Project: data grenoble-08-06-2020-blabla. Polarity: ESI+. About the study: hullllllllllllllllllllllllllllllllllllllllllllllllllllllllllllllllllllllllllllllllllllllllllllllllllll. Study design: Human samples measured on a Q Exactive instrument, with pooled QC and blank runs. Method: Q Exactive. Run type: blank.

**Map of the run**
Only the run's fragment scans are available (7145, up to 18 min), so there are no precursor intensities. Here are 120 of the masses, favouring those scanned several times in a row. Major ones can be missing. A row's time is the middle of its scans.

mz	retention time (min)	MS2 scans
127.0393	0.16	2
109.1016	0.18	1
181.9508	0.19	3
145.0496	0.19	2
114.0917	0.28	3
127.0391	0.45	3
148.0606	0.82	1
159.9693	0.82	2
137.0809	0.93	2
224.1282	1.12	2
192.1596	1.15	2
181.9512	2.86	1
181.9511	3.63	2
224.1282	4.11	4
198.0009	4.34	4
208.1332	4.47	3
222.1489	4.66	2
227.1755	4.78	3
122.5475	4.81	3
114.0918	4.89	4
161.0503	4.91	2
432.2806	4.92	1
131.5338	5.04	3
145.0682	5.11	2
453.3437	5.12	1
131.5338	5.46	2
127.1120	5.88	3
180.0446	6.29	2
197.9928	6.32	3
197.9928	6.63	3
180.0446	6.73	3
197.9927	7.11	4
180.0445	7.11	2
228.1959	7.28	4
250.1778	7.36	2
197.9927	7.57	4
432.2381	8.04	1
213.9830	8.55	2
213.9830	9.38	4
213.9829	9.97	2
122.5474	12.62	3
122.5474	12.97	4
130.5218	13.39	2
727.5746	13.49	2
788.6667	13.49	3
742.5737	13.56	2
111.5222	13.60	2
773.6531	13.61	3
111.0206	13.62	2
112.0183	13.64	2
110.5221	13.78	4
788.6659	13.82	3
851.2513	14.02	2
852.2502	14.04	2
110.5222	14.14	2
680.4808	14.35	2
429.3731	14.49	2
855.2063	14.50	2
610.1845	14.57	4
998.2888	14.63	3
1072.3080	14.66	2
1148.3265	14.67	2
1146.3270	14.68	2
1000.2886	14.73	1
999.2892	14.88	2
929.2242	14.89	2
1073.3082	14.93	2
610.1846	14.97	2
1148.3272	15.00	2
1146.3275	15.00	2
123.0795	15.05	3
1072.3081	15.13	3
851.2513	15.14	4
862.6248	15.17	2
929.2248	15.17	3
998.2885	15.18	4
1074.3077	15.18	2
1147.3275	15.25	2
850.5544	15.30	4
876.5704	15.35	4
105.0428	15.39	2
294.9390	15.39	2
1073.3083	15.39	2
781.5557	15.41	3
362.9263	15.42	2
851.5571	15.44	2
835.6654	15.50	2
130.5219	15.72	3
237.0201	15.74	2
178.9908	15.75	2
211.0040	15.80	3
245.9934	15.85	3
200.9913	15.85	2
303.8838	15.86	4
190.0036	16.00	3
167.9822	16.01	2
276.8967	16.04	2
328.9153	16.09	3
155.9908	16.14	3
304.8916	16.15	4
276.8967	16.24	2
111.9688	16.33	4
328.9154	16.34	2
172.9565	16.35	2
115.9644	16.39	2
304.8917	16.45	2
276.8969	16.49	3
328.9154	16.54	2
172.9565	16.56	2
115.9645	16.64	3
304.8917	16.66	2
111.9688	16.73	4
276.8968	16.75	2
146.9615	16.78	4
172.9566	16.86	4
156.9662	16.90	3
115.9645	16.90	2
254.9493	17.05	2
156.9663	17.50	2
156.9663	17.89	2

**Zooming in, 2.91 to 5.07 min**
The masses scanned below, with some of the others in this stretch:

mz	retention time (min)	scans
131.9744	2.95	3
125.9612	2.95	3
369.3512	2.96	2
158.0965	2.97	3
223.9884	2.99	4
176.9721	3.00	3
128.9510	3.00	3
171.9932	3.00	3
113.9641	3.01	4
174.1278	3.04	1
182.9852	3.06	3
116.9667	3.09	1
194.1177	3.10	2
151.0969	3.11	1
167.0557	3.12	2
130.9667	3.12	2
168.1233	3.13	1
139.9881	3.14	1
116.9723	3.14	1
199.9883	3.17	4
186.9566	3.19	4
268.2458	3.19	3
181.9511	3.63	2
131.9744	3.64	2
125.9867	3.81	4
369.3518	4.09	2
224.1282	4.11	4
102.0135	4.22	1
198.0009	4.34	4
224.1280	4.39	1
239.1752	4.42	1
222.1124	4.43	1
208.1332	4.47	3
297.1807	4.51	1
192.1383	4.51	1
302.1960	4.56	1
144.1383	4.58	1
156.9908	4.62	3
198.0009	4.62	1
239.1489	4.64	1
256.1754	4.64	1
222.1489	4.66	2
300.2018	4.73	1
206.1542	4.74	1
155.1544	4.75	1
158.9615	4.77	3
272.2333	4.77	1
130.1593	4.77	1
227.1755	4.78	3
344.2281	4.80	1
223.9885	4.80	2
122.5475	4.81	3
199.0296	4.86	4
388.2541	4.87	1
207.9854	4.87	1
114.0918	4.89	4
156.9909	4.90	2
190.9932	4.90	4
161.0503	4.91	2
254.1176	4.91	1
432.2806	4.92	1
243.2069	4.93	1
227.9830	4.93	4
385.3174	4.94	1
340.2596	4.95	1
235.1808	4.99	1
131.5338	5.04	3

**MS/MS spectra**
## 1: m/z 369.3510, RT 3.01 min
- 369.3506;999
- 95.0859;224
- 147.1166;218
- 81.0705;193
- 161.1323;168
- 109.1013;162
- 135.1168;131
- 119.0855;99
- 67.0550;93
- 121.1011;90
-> Formula: undetermined. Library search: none.

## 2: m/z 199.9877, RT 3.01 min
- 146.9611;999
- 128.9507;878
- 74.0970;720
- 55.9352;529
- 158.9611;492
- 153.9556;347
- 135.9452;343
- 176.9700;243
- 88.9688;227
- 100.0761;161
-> Likely inorganic or metal-containing ion.

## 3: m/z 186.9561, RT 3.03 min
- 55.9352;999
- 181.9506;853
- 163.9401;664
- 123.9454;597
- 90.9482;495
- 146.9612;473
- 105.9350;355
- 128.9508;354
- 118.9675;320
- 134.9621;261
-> Likely inorganic or metal-containing ion.

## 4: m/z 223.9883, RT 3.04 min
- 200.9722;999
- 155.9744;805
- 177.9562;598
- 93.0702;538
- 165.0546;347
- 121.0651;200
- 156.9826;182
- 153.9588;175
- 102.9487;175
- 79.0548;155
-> Likely inorganic or metal-containing ion.

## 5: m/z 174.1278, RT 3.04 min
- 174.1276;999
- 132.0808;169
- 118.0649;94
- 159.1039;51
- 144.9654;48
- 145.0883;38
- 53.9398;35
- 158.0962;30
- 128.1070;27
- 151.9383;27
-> Tentatively 2,2,4-Trimethyl-1,2-dihydroquinoline, CC1=CC(C)(C)Nc2ccccc21 or a related isomer (C12H15N, [M+H]+). Class: Quinolines and derivatives.
Peaks: 174.1276 C12H16N+ precursor | 159.1039 C11H13N+• | 158.0962 C11H12N+ | 145.0883 C10H11N+• | 132.0808 C9H10N+ | 118.0649 C8H8N+
Structure candidates for C12H15N [M+H]+, most likely first: 2,2,4-Trimethyl-1,2-dihydroquinoline, CC1=CC(C)(C)Nc2ccccc21 0.33 | not listed 0.67

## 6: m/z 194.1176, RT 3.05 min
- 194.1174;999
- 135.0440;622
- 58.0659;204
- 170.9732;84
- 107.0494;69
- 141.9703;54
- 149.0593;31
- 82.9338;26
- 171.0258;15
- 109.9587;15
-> [M]+ of C11H16NO2; best candidate, uncertain: (4-carboxyphenyl)methyl-trimethylazanium, C[N+](C)(C)Cc1ccc(C(=O)O)cc1.
Peaks: 194.1174 C11H16NO2+ precursor | 149.0593 C9H9O2+ | 135.0440 C8H7O2+ | 107.0494 C7H7O+ | 58.0659 C3H8N+
Structure candidates for C11H16NO2 [M]+, most likely first: (4-carboxyphenyl)methyl-trimethylazanium, C[N+](C)(C)Cc1ccc(C(=O)O)cc1 0.56 | (3-carboxyphenyl)methyl-trimethylazanium, C[N+](C)(C)Cc1cccc(C(=O)O)c1 0.06 | not listed 0.38

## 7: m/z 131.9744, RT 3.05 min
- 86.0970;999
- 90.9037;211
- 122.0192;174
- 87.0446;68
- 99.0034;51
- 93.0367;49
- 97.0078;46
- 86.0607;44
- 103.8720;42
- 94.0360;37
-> Formula: undetermined. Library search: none.

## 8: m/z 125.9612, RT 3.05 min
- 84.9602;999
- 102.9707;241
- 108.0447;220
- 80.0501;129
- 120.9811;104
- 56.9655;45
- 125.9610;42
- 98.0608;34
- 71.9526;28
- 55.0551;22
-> Likely inorganic or metal-containing ion.

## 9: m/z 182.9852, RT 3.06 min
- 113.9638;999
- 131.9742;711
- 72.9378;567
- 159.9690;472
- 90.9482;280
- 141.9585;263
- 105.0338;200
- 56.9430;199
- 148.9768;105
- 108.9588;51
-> Likely inorganic or metal-containing ion. A better scan would help confirm this.

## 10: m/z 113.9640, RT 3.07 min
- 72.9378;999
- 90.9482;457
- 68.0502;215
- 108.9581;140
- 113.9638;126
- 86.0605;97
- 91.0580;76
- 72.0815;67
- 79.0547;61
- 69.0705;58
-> Likely iron adduct ion: FeC2H4NO+.

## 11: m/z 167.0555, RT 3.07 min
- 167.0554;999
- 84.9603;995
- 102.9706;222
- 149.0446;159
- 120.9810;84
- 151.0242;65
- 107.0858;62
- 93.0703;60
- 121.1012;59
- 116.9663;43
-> Mass differences fit H2O to 149.0446. Formula: undetermined. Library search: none.

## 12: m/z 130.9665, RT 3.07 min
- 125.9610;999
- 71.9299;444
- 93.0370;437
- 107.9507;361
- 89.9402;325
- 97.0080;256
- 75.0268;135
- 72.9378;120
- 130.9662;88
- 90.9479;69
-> Likely inorganic or metal-containing ion.

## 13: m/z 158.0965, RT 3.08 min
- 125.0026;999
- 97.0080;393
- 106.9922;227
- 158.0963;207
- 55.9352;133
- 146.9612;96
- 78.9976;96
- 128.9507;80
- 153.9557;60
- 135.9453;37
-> Best ion formula, uncertain: C11H12N+. Possibly formed in the source. Much of the strong signal is not assigned to this ion.

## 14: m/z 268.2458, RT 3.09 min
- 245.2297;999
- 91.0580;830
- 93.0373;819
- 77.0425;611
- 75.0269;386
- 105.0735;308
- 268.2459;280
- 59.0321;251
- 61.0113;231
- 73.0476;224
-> Formula: undetermined. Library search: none.

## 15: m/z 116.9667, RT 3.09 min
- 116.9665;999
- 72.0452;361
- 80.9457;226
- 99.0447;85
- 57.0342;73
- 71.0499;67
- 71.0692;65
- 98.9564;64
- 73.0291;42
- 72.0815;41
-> Mass differences fit H2O to 98.9564, 2 H2O to 80.9457. Formula: undetermined. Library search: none.

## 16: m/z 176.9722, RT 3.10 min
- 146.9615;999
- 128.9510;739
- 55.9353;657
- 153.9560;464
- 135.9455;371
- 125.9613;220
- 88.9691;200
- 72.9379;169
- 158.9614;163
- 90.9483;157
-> Likely inorganic or metal-containing ion.

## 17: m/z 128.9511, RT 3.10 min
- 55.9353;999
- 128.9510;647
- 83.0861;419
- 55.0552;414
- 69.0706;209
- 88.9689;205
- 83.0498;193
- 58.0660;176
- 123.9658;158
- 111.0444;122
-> Formula: undetermined. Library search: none.

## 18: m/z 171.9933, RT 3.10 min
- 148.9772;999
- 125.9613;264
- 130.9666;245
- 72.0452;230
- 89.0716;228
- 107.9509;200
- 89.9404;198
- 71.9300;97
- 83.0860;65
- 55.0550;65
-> Likely iron adduct ion: FeC4H8N2O2+.

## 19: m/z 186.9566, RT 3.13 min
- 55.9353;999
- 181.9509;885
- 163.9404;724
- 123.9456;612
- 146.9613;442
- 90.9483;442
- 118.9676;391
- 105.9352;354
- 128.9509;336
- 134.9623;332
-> Likely inorganic or metal-containing ion.

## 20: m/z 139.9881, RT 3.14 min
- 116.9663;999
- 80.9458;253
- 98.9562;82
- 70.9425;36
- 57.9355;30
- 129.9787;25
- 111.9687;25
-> Likely inorganic or metal-containing ion.

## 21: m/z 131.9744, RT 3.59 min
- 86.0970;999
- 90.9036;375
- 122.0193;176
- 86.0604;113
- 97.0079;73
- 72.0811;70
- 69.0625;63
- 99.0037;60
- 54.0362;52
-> Formula: undetermined. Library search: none.

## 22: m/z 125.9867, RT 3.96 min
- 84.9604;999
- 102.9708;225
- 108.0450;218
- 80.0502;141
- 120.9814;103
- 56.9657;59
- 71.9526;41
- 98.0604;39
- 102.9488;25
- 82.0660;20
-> Likely calcium adduct ion: CaC3H4NO2+.

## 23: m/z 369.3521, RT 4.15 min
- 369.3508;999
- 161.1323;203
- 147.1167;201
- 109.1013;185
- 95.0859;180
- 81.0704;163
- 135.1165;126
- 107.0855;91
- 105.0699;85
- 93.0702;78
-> Tentatively 5-beta-cholestan-3-beta,6-beta-diol, CC(C)CCCC(C)C1CCC2C3CC(O)C4CC(O)CCC4(C)C3CCC12C or a related isomer (C27H48O2, [M+H-2H2O]+). Class: Steroids and steroid derivatives.
Peaks: 369.3508 C27H45+ precursor | 161.1323 C12H17+ | 147.1167 C11H15+ | 135.1165 C10H15+ | 109.1013 C8H13+ | 107.0855 C8H11+ | 105.0699 C8H9+ | 95.0859 C7H11+ | 93.0702 C7H9+ | 81.0704 C6H9+

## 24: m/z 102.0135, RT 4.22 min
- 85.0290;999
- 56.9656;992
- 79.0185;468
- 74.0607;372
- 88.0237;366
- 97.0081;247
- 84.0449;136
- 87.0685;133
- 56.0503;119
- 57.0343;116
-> Formula: undetermined. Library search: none.

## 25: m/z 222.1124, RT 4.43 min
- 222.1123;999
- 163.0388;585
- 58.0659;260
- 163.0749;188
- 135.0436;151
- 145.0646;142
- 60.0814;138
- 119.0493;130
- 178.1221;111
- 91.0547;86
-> The ion is C12H16NO3+. A better scan would help confirm this.
Peaks: 222.1123 C12H16NO3+ precursor | 163.0388 C9H7O3+ | 145.0646 C10H9O+ | 135.0436 C8H7O2+ | 119.0493 C8H7O+ | 91.0547 C7H7+ | 60.0814 C3H10N+ | 58.0659 C3H8N+

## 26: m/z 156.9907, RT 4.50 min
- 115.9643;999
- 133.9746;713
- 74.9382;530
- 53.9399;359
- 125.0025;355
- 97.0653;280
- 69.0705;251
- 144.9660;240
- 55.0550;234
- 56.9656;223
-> Likely inorganic or metal-containing ion.

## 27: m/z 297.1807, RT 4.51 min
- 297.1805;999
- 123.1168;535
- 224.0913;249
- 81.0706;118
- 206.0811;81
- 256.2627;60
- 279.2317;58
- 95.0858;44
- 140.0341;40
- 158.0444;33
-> Best ion formula, uncertain: C15H25N2O4+.
Peaks: 297.1805 C15H25N2O4+ precursor | 140.0341 C6H6NO3+ | 123.1168 C9H15+ | 95.0858 C7H11+ | 81.0706 C6H9+

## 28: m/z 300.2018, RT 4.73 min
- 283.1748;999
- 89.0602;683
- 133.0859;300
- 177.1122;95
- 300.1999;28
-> The ion is C12H30NO7+.

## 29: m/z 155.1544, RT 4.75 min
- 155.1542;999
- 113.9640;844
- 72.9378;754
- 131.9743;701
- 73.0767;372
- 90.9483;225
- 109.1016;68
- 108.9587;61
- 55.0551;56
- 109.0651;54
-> The ion is C9H19N2+. A better scan would help confirm this. Much of the strong signal is not assigned to this ion.

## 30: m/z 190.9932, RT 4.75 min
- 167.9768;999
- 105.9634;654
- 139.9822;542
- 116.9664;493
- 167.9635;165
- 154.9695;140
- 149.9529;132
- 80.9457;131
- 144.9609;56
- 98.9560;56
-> Likely inorganic or metal-containing ion.

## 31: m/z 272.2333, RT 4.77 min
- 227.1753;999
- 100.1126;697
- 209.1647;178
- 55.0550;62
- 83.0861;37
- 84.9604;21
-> Mass differences fit C2H7N to 227.1753. Formula: undetermined. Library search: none.

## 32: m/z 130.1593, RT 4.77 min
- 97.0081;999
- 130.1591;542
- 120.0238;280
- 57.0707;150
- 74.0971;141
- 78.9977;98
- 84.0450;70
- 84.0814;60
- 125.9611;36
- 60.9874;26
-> Best ion formula, uncertain: C8H20N+. Much of the strong signal is not assigned to this ion.

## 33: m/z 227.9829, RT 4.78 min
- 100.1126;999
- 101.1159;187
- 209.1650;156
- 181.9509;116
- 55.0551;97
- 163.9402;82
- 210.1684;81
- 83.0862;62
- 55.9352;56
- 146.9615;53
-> Likely inorganic or metal-containing ion. A better scan would help confirm this.

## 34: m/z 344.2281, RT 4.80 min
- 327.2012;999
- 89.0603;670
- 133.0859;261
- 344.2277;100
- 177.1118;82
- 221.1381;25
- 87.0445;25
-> heptaethylene glycol, OCCOCCOCCOCCOCCOCCOCCO; C14H30O8, [M+NH4]+. No standard was run.

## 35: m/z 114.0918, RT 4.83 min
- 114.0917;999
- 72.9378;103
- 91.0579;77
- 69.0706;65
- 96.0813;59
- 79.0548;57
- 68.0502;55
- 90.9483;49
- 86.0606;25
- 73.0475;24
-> Ion C6H12NO+, likely [M+H]+ of C6H11NO; structure open.
Peaks: 114.0917 C6H12NO+ precursor | 96.0813 C6H10N+ | 86.0606 C4H8NO+ | 79.0548 C6H7+ | 69.0706 C5H9+ | 68.0502 C4H6N+
Structure candidates, most likely first: Caprolactam, OC1=NCCCCC1 as [M+H]+ 0.37 | Leucine, CC(C)CC(N)C(=O)O as [M+H-H2O]+ 0.05 | Aminocaproic acid, NCCCCCC(=O)O as [M+H-H2O]+ 0.04 | not listed 0.54

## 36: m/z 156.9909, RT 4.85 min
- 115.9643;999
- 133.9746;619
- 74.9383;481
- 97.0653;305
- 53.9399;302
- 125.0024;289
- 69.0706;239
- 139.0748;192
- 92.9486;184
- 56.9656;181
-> Likely inorganic or metal-containing ion. A better scan would help confirm this.

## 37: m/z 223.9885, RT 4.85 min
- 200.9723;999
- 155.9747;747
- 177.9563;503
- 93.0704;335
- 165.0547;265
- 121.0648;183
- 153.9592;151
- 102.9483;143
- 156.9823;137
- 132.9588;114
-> Likely inorganic or metal-containing ion.

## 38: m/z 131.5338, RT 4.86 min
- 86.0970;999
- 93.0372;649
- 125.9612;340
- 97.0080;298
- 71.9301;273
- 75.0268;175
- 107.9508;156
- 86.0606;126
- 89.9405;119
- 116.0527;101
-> Formula: undetermined. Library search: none.

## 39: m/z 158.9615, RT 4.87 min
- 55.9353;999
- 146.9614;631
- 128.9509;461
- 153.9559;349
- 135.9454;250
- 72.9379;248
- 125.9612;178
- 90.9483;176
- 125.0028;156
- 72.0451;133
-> Likely salt cluster ion.

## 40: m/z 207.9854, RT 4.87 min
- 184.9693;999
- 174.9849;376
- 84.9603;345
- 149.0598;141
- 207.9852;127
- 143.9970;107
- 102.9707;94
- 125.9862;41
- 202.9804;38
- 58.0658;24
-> Likely inorganic or metal-containing ion.

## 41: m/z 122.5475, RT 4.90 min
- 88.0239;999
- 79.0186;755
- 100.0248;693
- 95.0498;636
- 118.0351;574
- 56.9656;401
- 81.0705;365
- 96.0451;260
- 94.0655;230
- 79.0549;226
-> Formula: undetermined. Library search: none.

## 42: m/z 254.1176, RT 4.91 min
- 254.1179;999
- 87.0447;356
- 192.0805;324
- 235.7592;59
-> The ion is C16H16NO2+. A better scan would help confirm this.

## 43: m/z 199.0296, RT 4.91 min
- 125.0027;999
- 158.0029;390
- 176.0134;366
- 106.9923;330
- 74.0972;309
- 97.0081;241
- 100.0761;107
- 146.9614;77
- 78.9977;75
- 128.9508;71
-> Formula: undetermined. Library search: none.

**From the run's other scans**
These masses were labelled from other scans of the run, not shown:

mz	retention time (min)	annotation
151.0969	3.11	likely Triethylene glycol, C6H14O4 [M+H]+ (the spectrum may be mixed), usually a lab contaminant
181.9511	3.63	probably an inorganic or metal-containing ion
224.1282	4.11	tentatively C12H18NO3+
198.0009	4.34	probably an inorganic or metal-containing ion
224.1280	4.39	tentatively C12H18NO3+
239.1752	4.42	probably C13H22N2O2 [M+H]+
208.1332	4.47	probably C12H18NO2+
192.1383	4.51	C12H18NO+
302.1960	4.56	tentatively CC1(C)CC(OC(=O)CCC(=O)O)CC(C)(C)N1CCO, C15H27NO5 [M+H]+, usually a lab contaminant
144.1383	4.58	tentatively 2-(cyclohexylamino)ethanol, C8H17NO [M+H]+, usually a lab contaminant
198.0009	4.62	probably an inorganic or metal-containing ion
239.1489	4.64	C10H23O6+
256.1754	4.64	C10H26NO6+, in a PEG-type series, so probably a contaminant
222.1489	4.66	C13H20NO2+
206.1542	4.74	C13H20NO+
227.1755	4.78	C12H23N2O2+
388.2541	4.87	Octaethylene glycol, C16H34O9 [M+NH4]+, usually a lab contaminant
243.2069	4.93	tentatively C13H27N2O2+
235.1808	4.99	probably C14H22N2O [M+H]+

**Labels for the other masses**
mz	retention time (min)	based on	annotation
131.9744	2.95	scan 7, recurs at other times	not assigned (perhaps background, or a peak's tail)
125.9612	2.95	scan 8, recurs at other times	probably an inorganic or metal-containing ion (perhaps background, or a peak's tail)
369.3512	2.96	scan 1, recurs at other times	not assigned (perhaps background, or a peak's tail)
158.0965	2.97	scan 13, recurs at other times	tentatively C11H12N+ (the spectrum may be mixed) (perhaps background, or a peak's tail)
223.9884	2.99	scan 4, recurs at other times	probably an inorganic or metal-containing ion (perhaps background, or a peak's tail)
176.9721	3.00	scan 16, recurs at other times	probably an inorganic or metal-containing ion (perhaps background, or a peak's tail)
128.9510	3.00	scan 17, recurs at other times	not assigned (perhaps background, or a peak's tail)
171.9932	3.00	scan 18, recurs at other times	probably an iron adduct ion (perhaps background, or a peak's tail)
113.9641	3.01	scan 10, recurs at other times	probably an iron adduct ion (perhaps background, or a peak's tail)
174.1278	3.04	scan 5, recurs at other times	tentatively 2,2,4-Trimethyl-1,2-dihydroquinoline or an isomer, C12H15N [M+H]+, usually a lab contaminant (perhaps background, or a peak's tail)
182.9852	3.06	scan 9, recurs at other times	probably an inorganic or metal-containing ion (perhaps background, or a peak's tail)
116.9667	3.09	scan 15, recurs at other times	not assigned (perhaps background, or a peak's tail)
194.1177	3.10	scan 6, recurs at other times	tentatively (4-carboxyphenyl)methyl-trimethylazanium, C11H16NO2 [M]+, usually a lab contaminant (perhaps background, or a peak's tail)
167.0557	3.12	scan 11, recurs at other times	not assigned (perhaps background, or a peak's tail)
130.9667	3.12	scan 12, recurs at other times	probably an inorganic or metal-containing ion (perhaps background, or a peak's tail)
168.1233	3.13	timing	probably [M+NH4]+ of the molecule that gives 151.0969 (likely Triethylene glycol), usually a lab contaminant
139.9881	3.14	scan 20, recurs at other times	probably an inorganic or metal-containing ion (perhaps background, or a peak's tail)
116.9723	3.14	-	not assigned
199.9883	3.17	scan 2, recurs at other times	probably an inorganic or metal-containing ion (perhaps background, or a peak's tail)
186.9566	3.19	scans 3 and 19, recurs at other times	probably an inorganic or metal-containing ion (perhaps background, or a peak's tail)
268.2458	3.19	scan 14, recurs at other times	not assigned (perhaps background, or a peak's tail)
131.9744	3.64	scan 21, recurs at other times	not assigned (perhaps background, or a peak's tail)
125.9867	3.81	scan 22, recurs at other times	probably a calcium adduct ion (perhaps background, or a peak's tail)
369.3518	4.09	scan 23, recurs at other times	tentatively 5-beta-cholestan-3-beta,6-beta-diol or an isomer, C27H48O2 [M+H-2H2O]+ (perhaps background, or a peak's tail)
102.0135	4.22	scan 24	not assigned
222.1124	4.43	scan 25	probably C12H16NO3+
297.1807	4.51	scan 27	tentatively C15H25N2O4+
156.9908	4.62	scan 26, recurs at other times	probably an inorganic or metal-containing ion (perhaps background, or a peak's tail)
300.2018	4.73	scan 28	probably C12H30NO7+, in a PEG-type series, so probably a contaminant
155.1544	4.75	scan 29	probably C9H19N2+ (the spectrum may be mixed)
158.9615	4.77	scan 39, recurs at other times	probably a salt cluster ion (perhaps background, or a peak's tail)
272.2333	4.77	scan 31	not assigned
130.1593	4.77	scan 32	tentatively C8H20N+ (the spectrum may be mixed)
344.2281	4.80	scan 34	likely heptaethylene glycol, C14H30O8 [M+NH4]+, usually a lab contaminant
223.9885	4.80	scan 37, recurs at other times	probably an inorganic or metal-containing ion (perhaps background, or a peak's tail)
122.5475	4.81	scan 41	not assigned
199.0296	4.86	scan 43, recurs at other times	not assigned (perhaps background, or a peak's tail)
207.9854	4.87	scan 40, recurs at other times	probably an inorganic or metal-containing ion (perhaps background, or a peak's tail)
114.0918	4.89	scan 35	probably C6H11NO [M+H]+
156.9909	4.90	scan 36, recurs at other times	probably an inorganic or metal-containing ion (perhaps background, or a peak's tail)
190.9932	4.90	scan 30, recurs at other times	probably an inorganic or metal-containing ion (perhaps background, or a peak's tail)
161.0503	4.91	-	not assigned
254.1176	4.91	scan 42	probably C16H16NO2+
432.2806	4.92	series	likely a PEG-type polymer or detergent, one of a series 44.026 Da apart in neutral mass
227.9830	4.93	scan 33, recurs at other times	probably an inorganic or metal-containing ion (perhaps background, or a peak's tail)
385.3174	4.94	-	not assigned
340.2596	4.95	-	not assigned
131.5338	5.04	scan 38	not assigned

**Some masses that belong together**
- At 3.11 min, 2 masses probably come from one molecule, likely Triethylene glycol (C6H14O4), usually a lab contaminant: 151.0969 [M+H]+ and 168.1233 [M+NH4]+.